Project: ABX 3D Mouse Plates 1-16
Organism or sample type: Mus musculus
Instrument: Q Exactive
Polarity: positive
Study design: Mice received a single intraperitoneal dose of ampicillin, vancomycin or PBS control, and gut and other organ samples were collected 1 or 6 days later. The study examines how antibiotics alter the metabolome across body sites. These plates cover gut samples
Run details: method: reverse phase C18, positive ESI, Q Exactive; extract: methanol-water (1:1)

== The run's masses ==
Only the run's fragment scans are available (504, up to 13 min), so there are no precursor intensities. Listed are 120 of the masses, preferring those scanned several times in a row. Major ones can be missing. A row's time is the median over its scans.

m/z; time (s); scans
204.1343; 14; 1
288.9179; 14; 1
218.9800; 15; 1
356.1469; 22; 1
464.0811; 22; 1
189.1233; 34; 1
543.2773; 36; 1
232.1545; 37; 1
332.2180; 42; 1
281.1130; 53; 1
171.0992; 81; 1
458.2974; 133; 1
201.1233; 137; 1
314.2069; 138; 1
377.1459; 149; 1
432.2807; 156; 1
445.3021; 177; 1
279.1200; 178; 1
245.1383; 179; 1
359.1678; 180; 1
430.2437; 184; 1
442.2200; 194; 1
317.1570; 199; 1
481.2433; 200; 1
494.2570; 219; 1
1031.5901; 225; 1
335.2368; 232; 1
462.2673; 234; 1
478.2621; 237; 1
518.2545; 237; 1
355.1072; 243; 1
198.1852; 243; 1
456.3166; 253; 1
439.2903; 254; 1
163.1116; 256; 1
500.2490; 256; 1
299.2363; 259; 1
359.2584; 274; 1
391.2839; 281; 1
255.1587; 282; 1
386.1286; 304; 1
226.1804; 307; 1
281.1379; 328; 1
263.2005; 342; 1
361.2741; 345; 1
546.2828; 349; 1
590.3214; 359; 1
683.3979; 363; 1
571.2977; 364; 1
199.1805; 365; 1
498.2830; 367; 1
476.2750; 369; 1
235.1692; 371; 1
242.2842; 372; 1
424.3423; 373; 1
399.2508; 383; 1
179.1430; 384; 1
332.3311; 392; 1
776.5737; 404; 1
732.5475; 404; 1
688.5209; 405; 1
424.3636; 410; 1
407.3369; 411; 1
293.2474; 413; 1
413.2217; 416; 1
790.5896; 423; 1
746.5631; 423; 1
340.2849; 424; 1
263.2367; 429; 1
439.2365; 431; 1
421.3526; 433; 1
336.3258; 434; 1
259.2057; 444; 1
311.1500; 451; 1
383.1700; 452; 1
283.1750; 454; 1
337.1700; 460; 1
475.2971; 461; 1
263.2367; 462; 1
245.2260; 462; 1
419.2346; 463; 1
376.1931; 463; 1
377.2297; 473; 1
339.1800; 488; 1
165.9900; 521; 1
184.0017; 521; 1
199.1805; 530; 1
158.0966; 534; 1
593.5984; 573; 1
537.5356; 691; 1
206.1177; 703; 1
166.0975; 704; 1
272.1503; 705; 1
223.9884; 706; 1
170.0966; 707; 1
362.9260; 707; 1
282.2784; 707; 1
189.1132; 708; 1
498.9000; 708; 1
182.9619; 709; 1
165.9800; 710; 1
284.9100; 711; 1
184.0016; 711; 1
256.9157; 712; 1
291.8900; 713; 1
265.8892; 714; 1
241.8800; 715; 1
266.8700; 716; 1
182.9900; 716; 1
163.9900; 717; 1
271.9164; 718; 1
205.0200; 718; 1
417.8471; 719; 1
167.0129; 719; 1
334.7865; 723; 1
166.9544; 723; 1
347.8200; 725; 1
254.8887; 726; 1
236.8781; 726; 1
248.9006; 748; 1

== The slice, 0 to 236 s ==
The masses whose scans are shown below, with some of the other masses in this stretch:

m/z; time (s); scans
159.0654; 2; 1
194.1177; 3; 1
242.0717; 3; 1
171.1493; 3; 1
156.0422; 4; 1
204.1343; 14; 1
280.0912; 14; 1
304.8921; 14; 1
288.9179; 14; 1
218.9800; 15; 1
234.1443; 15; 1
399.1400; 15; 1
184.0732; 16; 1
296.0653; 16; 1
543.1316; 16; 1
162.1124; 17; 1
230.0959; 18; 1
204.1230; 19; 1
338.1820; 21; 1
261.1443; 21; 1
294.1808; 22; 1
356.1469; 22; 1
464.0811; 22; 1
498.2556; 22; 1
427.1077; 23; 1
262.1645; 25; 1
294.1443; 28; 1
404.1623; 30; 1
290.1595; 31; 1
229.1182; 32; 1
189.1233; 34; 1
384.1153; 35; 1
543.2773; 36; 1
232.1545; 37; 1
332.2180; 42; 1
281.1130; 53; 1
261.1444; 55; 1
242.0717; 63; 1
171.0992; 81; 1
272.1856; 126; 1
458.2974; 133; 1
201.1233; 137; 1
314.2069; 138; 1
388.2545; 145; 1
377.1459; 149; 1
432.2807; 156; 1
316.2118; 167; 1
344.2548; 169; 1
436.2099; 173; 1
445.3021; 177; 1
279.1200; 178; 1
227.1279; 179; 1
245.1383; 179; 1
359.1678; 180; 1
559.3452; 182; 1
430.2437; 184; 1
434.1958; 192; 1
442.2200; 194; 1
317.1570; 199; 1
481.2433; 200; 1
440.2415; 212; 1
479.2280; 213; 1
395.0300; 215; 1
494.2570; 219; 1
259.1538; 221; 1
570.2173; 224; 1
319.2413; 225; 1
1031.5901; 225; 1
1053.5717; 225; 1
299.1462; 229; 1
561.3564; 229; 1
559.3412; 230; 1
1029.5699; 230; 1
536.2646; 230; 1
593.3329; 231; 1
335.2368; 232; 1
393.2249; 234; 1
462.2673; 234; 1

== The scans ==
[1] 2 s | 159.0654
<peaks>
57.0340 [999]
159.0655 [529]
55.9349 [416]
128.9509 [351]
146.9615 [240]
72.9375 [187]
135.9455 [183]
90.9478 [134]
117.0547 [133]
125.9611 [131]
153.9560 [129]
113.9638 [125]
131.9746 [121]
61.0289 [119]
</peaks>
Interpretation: Tentative composition C7H11O4+. Possibly formed in the source.

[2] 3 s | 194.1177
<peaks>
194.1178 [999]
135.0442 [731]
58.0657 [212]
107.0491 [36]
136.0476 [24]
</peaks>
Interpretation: [M]+ of C11H16NO2; best candidate, uncertain: (4-carboxyphenyl)methyl-trimethylazanium, C[N+](C)(C)Cc1ccc(C(=O)O)cc1. Confidence 0.58.
Structure candidates for C11H16NO2 [M]+, most likely first: 58% (4-carboxyphenyl)methyl-trimethylazanium, C[N+](C)(C)Cc1ccc(C(=O)O)cc1 | 6% (3-carboxyphenyl)methyl-trimethylazanium, C[N+](C)(C)Cc1cccc(C(=O)O)c1 | 36% none of these
Peak formulas, by exact mass: 194.1178 precursor | 135.0442 C8H7O2+ loss of C3H9N | 107.0491 C7H7O+ loss of C4H9NO | 58.0657 C3H8N+

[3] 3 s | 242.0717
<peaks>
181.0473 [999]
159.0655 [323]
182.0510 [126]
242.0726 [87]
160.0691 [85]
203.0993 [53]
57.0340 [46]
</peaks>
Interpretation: Likely triacetin, CC(=O)OCC(COC(C)=O)OC(C)=O (C9H14O6, [M+Na]+). The selected precursor is its M+1 isotope peak. Confidence 0.84.

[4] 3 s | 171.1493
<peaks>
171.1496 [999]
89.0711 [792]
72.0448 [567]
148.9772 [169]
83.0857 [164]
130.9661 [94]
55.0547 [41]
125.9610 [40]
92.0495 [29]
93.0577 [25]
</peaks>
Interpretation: [M+H]+ of C9H18N2O; best candidate, uncertain: 3-Cyclohexyl-1,1-dimethylurea, CN(C)C(=O)NC1CCCCC1. Confidence 0.58.
Structure candidates for C9H18N2O [M+H]+, most likely first: 58% 3-Cyclohexyl-1,1-dimethylurea, CN(C)C(=O)NC1CCCCC1 | 42% none of these
Peak formulas, by exact mass: 171.1496 precursor | 89.0711 C3H9N2O+ loss of C6H10 | 83.0857 C6H11+ loss of C3H8N2O | 72.0448 C3H6NO+ loss of C6H13N | 55.0547 C4H7+

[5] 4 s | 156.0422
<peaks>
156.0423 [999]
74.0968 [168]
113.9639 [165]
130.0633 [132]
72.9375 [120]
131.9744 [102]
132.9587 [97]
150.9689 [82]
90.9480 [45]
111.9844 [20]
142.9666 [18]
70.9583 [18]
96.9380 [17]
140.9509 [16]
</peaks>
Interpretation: Reads as inorganic or metal-containing ion. This scan alone may not settle the call. Confidence 0.78.

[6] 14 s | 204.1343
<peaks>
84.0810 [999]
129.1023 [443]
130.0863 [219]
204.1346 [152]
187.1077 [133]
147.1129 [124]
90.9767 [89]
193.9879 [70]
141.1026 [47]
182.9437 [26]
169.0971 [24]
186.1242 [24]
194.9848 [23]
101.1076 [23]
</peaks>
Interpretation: Tentatively GK dipeptide, NCCCCC(NC(=O)CN)C(=O)O or a related isomer (C8H17N3O3, [M+H]+). Confidence 0.51.
Peak formulas, by exact mass: 204.1346 precursor | 187.1077 C8H15N2O3+ loss of NH3 | 147.1129 C6H15N2O2+ loss of C2H3NO | 141.1026 C7H13N2O+ loss of CH5NO2 | 130.0863 C6H12NO2+ loss of C2H6N2O | 129.1023 C6H13N2O+ loss of C2H5NO2 | 84.0810 C5H10N+

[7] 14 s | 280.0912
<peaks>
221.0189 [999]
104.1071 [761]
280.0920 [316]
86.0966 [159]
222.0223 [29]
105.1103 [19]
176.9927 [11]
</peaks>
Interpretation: Glycero-3-phosphocholine, C[N+](C)(C)CCOP(=O)([O-])OCC(O)CO; C8H20NO6P, [M+Na]+. No standard was run. Confidence 0.98.
Structure candidates for C8H20NO6P [M+Na]+, most likely first: 98% Glycero-3-phosphocholine, C[N+](C)(C)CCOP(=O)([O-])OCC(O)CO | 2% none of these
Peak formulas, by exact mass: 280.0920 precursor | 221.0189 C5H11NaO6P+ from *CCOP(=O)([O-])OCC(O)CO | 104.1071 C5H14NO+ choline | 86.0966 C5H12N+

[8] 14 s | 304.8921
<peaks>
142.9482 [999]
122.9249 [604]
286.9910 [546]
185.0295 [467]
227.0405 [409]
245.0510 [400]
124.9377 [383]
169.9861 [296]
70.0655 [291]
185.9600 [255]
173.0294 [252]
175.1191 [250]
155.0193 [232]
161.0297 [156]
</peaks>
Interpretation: Reads as inorganic or metal-containing ion. This scan alone may not settle the call. Confidence 0.78.

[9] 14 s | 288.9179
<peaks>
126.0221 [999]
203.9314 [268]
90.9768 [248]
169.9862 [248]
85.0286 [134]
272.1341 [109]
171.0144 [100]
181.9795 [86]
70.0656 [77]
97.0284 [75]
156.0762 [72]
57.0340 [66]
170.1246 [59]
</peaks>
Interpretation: Reads as inorganic or metal-containing ion. This scan alone may not settle the call. Confidence 0.78.

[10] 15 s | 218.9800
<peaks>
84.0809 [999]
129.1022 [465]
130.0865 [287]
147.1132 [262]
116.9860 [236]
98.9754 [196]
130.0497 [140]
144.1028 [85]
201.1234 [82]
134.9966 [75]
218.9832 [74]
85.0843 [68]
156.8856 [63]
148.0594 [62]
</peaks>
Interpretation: Reads as inorganic or metal-containing ion. This scan alone may not settle the call. Confidence 0.78.

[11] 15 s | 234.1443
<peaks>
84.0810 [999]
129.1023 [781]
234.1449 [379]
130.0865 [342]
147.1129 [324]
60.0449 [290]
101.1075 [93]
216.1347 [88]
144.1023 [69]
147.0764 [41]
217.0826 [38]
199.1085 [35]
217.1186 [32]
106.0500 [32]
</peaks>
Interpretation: [M+H]+ of C9H19N3O4; probably Seryl-lysine, NCCCCC(NC(=O)C(N)CO)C(=O)O or a near isomer. Confidence 0.77. Class: Carboxylic acids and derivatives.
Peak formulas, by exact mass: 234.1449 precursor | 216.1347 C9H18N3O3+ loss of H2O | 147.1129 C6H15N2O2+ loss of C3H5NO2 | 147.0764 C5H11N2O3+ loss of C4H9NO | 144.1023 C7H14NO2+ loss of C2H6N2O2 | 130.0865 C6H12NO2+ | 129.1023 C6H13N2O+ | 101.1075 C5H13N2+ | 84.0810 C5H10N+ | 60.0449 C2H6NO+

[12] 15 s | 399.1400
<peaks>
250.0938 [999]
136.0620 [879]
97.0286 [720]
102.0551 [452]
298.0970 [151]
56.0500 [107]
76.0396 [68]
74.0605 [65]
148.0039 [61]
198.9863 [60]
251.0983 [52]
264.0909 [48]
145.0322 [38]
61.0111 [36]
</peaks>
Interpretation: Fragments with one fitting formula: 136.0620 C5H6N5+, 102.0551 C4H8NO2+, 97.0286 C5H5O2+, 76.0396 C2H6NO2+, 74.0605 C3H8NO+, 56.0500 C3H6N+. Possible markers: 136.0620 (protonated adenine).

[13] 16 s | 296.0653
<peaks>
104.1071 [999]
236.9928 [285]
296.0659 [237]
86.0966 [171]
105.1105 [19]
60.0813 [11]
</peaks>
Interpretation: Comes out with scan 7, and the two masses fit one molecule, C8H20NO6P, as [M+Na]+ there and [M+K]+ here. Likely Glycero-3-phosphocholine, C[N+](C)(C)CCOP(=O)([O-])OCC(O)CO (C8H20NO6P, [M+K]+). Confidence 0.87.
Structure candidates for C8H20NO6P [M+K]+, most likely first: 87% Glycero-3-phosphocholine, C[N+](C)(C)CCOP(=O)([O-])OCC(O)CO | 13% none of these
Peak formulas, by exact mass: 296.0659 precursor | 236.9928 C5H11KO6P+ from *CCOP(=O)([O-])OCC(O)CO | 104.1071 C5H14NO+ choline | 86.0966 C5H12N+

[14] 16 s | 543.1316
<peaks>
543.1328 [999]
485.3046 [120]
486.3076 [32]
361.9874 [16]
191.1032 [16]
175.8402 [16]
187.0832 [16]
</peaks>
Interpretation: The ion is C21H28NaO15+. This scan alone may not settle the call.

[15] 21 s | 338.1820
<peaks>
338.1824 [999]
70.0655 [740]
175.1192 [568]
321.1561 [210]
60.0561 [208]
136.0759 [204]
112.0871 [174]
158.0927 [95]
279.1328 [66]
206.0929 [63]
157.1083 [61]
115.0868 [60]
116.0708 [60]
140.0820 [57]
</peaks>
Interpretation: Tentatively Arginyltyrosine, N=C(N)NCCCC(N)C(=O)NC(Cc1ccc(O)cc1)C(=O)O or a related isomer (C15H23N5O4, [M+H]+). Confidence 0.51.
Structure candidates for C15H23N5O4 [M+H]+, most likely first: 25% Arginyltyrosine, N=C(N)NCCCC(N)C(=O)NC(Cc1ccc(O)cc1)C(=O)O | 10% Kyotorphin, N=C(N)NCCCC(NC(=O)C(N)Cc1ccc(O)cc1)C(=O)O | 65% none of these
Peak formulas, by exact mass: 338.1824 precursor | 321.1561 C15H21N4O4+ loss of NH3 | 206.0929 C10H12N3O2+ | 175.1192 C6H15N4O2+ | 158.0927 C6H12N3O2+ | 157.1083 C6H13N4O+ | 140.0820 C6H10N3O+ | 136.0759 C8H10NO+ | 116.0708 C5H10NO2+ | 115.0868 C5H11N2O+ | 112.0871 C5H10N3+ | 70.0655 C4H8N+

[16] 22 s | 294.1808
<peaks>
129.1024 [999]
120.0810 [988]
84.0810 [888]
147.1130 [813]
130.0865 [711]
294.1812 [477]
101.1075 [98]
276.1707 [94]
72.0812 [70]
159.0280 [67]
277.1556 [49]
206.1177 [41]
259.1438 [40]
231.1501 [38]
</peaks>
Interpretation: [M+H]+ of C15H23N3O3; probably phenylalanyllysine, NCCCCC(NC(=O)C(N)Cc1ccccc1)C(=O)O or a near isomer. Confidence 0.73.
Peak formulas, by exact mass: 294.1812 precursor | 277.1556 C15H21N2O3+ loss of NH3 | 276.1707 C15H22N3O2+ loss of H2O | 259.1438 C15H19N2O2+ loss of H2O + NH3 | 206.1177 C12H16NO2+ loss of C3H8N2O | 147.1130 C6H15N2O2+ | 130.0865 C6H12NO2+ | 129.1024 C6H13N2O+ | 120.0810 C8H10N+ | 101.1075 C5H13N2+ | 84.0810 C5H10N+ | 72.0812 C4H10N+

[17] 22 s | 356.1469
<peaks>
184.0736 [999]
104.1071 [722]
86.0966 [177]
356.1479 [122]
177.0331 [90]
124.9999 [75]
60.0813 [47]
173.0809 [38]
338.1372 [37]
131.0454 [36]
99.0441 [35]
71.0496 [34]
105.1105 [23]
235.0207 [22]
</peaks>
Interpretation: Tentatively the lipid LPC 5:1;O (C13H26NO8P, [M+H]+). Confidence 0.89.
Peak formulas, by exact mass: 356.1479 precursor | 184.0736 C5H15NO4P+ | 124.9999 C2H6O4P+ | 104.1071 C5H14NO+ | 86.0966 C5H12N+ | 60.0813 C3H10N+

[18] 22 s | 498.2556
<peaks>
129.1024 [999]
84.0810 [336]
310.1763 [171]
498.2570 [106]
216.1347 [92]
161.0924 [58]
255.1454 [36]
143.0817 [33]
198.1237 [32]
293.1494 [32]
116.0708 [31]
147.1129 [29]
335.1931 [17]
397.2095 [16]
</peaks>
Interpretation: Tentatively CC(O)C(N)C(=O)NC(CO)C(=O)NC(CCCCN)C(=O)NC(Cc1ccc(O)cc1)C(=O)O or a related isomer (C22H35N5O8, [M+H]+). Confidence 0.52.
Structure candidates for C22H35N5O8 [M+H]+, most likely first: 23% CC(O)C(N)C(=O)NC(CO)C(=O)NC(CCCCN)C(=O)NC(Cc1ccc(O)cc1)C(=O)O | 8% CC(O)C(NC(=O)C(N)CO)C(=O)NC(CCCCN)C(=O)NC(Cc1ccc(O)cc1)C(=O)O (in silico) | 69% none of these
Peak formulas, by exact mass: 498.2570 precursor | 310.1763 C15H24N3O4+ | 216.1347 C9H18N3O3+ | 161.0924 C6H13N2O3+ | 129.1024 C6H13N2O+ | 84.0810 C5H10N+

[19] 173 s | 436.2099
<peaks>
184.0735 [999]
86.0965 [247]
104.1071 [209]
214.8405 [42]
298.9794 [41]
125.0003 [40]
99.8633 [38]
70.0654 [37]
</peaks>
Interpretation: Tentative composition C19H35NO8P+. Confidence 0.66.
Peak formulas, by exact mass: 184.0735 C5H15NO4P+ | 104.1071 C5H14NO+ | 86.0965 C5H12N+

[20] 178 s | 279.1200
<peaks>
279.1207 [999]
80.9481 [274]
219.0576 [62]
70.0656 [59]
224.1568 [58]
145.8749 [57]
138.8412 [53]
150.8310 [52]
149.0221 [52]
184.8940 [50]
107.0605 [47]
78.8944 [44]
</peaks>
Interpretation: Fragments with one fitting formula: 107.0605 C6H7N2+, 70.0656 C4H8N+. Possible markers: 70.0656 (proline immonium).

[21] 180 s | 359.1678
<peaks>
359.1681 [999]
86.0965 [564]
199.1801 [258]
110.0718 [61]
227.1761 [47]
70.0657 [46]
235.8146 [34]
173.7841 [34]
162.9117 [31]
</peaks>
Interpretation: Fragments with one fitting formula: 86.0965 C5H12N+, 70.0657 C4H8N+. Possible markers: 86.0965 (leucine or isoleucine immonium).

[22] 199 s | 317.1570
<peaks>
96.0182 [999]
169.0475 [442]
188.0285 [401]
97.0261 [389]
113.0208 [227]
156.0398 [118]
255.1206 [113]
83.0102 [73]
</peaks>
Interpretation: Ranked ion formulas (unconfirmed): C13H26NaO7+ 0.31.

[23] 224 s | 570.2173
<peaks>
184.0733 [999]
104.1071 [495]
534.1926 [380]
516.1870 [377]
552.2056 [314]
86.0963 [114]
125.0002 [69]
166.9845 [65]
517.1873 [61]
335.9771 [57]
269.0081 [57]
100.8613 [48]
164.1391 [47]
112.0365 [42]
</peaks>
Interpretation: Mass differences fit 3 H2O to 516.1870. Fragments with one fitting formula: 104.1071 C5H14NO+, 86.0963 C5H12N+. Possible markers: 104.1071 (choline).

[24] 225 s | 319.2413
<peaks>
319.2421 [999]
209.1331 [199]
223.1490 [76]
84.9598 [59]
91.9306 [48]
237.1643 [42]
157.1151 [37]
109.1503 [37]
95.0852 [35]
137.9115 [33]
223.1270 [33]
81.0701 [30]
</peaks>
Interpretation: Tentative composition C24H31+. This scan alone may not settle the call. Confidence 0.67.
Peak formulas, by exact mass: 319.2421 precursor | 237.1643 C18H21+ loss of C6H10 | 223.1490 C17H19+ loss of C7H12 | 209.1331 C16H17+ | 95.0852 C7H11+ | 81.0701 C6H9+

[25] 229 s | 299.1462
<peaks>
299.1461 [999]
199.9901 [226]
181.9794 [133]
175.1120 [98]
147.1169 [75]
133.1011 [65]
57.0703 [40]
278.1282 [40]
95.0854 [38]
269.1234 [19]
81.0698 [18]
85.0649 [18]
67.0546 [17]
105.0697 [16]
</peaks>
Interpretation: Fragments with one fitting formula: 147.1169 C11H15+, 133.1011 C10H13+, 105.0697 C8H9+, 95.0854 C7H11+, 85.0649 C5H9O+, 81.0698 C6H9+, 67.0546 C5H7+, 57.0703 C4H9+.

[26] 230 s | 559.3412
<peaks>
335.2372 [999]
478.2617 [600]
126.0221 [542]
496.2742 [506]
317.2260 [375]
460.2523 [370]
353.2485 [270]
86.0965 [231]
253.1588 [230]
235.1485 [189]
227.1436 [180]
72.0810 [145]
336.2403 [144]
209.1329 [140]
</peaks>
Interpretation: Fragments with one fitting formula: 86.0965 C5H12N+, 72.0810 C4H10N+. Possible markers: 86.0965 (leucine or isoleucine immonium). Ranked ion formulas (unconfirmed): C28H51N2O7S+ 0.11.

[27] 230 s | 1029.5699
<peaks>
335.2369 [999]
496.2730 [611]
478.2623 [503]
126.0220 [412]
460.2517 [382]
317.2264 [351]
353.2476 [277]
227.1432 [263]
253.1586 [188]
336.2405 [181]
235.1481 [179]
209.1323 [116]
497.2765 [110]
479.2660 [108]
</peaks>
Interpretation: Tentative composition C52H87N2O14S2+. The selected precursor is its M+2 isotope peak. Confidence 0.74.

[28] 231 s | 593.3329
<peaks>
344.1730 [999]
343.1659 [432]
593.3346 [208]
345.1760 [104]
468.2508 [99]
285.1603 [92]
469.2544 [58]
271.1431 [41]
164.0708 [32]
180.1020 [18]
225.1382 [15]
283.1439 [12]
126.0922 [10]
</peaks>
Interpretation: Ion C33H45N4O6+, likely [M+H]+ of C33H44N4O6; structure open. Confidence 0.74.
Structure candidates for C33H44N4O6 [M+H]+, most likely first: 16% CCC1=C(C)C(Cc2[nH]c(C=C3N=C(CC4NC(=O)C(C)C4CC)C(C)=C3CCC(=O)O)c(CCC(=O)O)c2C)NC1=O (in silico) | 84% none of these
Peak formulas, by exact mass: 593.3346 precursor | 468.2508 C26H34N3O5+ | 344.1730 C19H24N2O4+• | 343.1659 C19H23N2O4+ | 285.1603 C17H21N2O2+

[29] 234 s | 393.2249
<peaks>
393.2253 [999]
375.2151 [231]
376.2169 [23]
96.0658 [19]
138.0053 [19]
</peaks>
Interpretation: Ion C20H34NaO6+, likely [M+Na]+ of C20H34O6; structure open. Confidence 0.77.
Structure candidates for C20H34O6 [M+Na]+, most likely first: 38% 6-keto-PGF1a, CCCCCC(O)C=CC1C(O)CC(O)C1CC(=O)CCCCC(=O)O | 14% CCCCCC(O)C=CC1OC(C(O)CC=CCCCC(=O)O)CC1O | 11% CC1(O)CC23CC1CCC2C(C)(O)C1CC(O)C(C)(C)C1(O)C(O)C3O | 37% none of these
Peak formulas, by exact mass: 393.2253 precursor | 375.2151 C20H32NaO5+ loss of H2O

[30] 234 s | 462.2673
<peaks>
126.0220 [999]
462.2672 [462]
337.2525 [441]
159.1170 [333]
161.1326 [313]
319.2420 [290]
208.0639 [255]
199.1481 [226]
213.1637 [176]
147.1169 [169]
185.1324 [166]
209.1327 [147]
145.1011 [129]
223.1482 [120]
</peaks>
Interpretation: Tentative composition C26H40NO4S+. Confidence 0.64.
Peak formulas, by exact mass: 462.2672 precursor | 337.2525 C24H33O+ | 319.2420 C24H31+ | 223.1482 C17H19+ | 213.1637 C16H21+ | 209.1327 C16H17+ | 208.0639 C7H14NO4S+ | 199.1481 C15H19+ | 185.1324 C14H17+ | 161.1326 C12H17+ | 159.1170 C12H15+ | 147.1169 C11H15+ | 145.1011 C11H13+ | 126.0220 C2H8NO3S+

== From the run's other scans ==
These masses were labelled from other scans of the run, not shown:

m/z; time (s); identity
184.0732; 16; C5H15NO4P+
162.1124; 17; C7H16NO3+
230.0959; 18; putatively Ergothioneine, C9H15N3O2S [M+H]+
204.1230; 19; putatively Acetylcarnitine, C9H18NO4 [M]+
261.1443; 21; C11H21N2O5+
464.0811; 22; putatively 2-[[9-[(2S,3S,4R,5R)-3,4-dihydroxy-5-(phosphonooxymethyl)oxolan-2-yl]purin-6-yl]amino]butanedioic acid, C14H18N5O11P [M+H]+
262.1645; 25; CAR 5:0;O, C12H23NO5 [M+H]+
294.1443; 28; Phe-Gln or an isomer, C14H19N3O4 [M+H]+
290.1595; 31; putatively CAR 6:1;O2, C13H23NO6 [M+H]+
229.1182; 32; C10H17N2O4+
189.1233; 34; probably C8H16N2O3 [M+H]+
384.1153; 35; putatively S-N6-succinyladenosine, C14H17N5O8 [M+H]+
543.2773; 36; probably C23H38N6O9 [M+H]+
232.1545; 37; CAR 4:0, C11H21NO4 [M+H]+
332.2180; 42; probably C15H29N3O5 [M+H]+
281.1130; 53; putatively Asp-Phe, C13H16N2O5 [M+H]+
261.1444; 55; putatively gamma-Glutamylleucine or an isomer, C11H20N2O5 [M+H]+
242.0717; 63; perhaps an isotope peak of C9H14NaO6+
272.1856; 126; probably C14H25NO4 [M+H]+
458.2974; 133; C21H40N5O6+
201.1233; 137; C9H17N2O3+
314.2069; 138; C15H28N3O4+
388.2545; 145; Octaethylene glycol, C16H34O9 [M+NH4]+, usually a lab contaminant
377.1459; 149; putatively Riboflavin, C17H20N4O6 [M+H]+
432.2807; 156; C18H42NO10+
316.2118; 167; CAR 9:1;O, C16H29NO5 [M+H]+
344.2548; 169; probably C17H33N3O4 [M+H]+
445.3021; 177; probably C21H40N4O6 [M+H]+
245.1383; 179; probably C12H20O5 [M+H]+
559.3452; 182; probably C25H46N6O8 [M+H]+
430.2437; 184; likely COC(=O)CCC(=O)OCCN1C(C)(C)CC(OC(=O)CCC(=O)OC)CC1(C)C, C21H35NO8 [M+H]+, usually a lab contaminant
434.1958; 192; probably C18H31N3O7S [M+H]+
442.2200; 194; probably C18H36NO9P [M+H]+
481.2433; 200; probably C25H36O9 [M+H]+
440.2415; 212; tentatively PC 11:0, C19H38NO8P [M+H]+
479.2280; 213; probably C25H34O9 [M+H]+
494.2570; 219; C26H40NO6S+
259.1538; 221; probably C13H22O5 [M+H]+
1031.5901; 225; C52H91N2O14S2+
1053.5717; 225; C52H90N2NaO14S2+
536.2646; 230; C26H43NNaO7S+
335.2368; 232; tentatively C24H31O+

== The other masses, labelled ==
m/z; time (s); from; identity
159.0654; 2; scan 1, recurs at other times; tentatively C7H11O4+ (perhaps background, or a peak's tail)
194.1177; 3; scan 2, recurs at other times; tentatively (4-carboxyphenyl)methyl-trimethylazanium, C11H16NO2 [M]+, usually a lab contaminant (perhaps background, or a peak's tail)
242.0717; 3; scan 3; perhaps an isotope peak of C9H14NaO6+
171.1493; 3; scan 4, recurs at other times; tentatively 3-Cyclohexyl-1,1-dimethylurea, C9H18N2O [M+H]+ (perhaps background, or a peak's tail)
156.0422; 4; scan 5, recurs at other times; probably an inorganic or metal-containing ion (perhaps background, or a peak's tail)
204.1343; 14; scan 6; tentatively GK dipeptide or an isomer, C8H17N3O3 [M+H]+
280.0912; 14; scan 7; Glycero-3-phosphocholine, C8H20NO6P [M+Na]+
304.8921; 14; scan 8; probably an inorganic or metal-containing ion
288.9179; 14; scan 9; probably an inorganic or metal-containing ion
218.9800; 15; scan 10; probably an inorganic or metal-containing ion
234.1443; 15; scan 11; likely Seryl-lysine or an isomer, C9H19N3O4 [M+H]+
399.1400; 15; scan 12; unassigned
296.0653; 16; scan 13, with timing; probably [M+K]+ of the molecule that gives 280.0912 (Glycero-3-phosphocholine)
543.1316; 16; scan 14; probably C21H28NaO15+
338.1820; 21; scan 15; tentatively Arginyltyrosine or an isomer, C15H23N5O4 [M+H]+
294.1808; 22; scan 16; likely phenylalanyllysine or an isomer, C15H23N3O3 [M+H]+
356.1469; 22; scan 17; tentatively LPC 5:1;O, C13H26NO8P [M+H]+
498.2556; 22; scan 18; tentatively CC(O)C(N)C(=O)NC(CO)C(=O)NC(CCCCN)C(=O)NC(Cc1ccc(O)cc1)C(=O)O or an isomer, C22H35N5O8 [M+H]+
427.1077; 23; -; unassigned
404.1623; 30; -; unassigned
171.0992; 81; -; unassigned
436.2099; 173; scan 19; tentatively C19H35NO8P+
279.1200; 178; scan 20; unassigned
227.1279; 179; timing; probably [M+H-H2O]+ of the molecule that gives 245.1383 (C12H20O5)
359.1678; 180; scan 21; unassigned
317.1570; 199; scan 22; unassigned
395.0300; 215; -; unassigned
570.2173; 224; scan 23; unassigned
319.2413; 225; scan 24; tentatively C24H31+
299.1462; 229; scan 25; unassigned
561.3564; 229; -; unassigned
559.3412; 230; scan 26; unassigned
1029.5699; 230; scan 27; perhaps an isotope peak of C52H87N2O14S2+
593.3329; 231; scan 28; probably C33H44N4O6 [M+H]+
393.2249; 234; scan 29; probably C20H34O6 [M+Na]+
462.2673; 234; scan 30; tentatively C26H40NO4S+

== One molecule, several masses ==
- At 14 s, 2 masses probably come from one molecule, Glycero-3-phosphocholine (C8H20NO6P): 280.0912 [M+Na]+ and 296.0653 [M+K]+.
- At 179 s, 2 masses probably come from one molecule, C12H20O5: 245.1383 [M+H]+ and 227.1279 [M+H-H2O]+.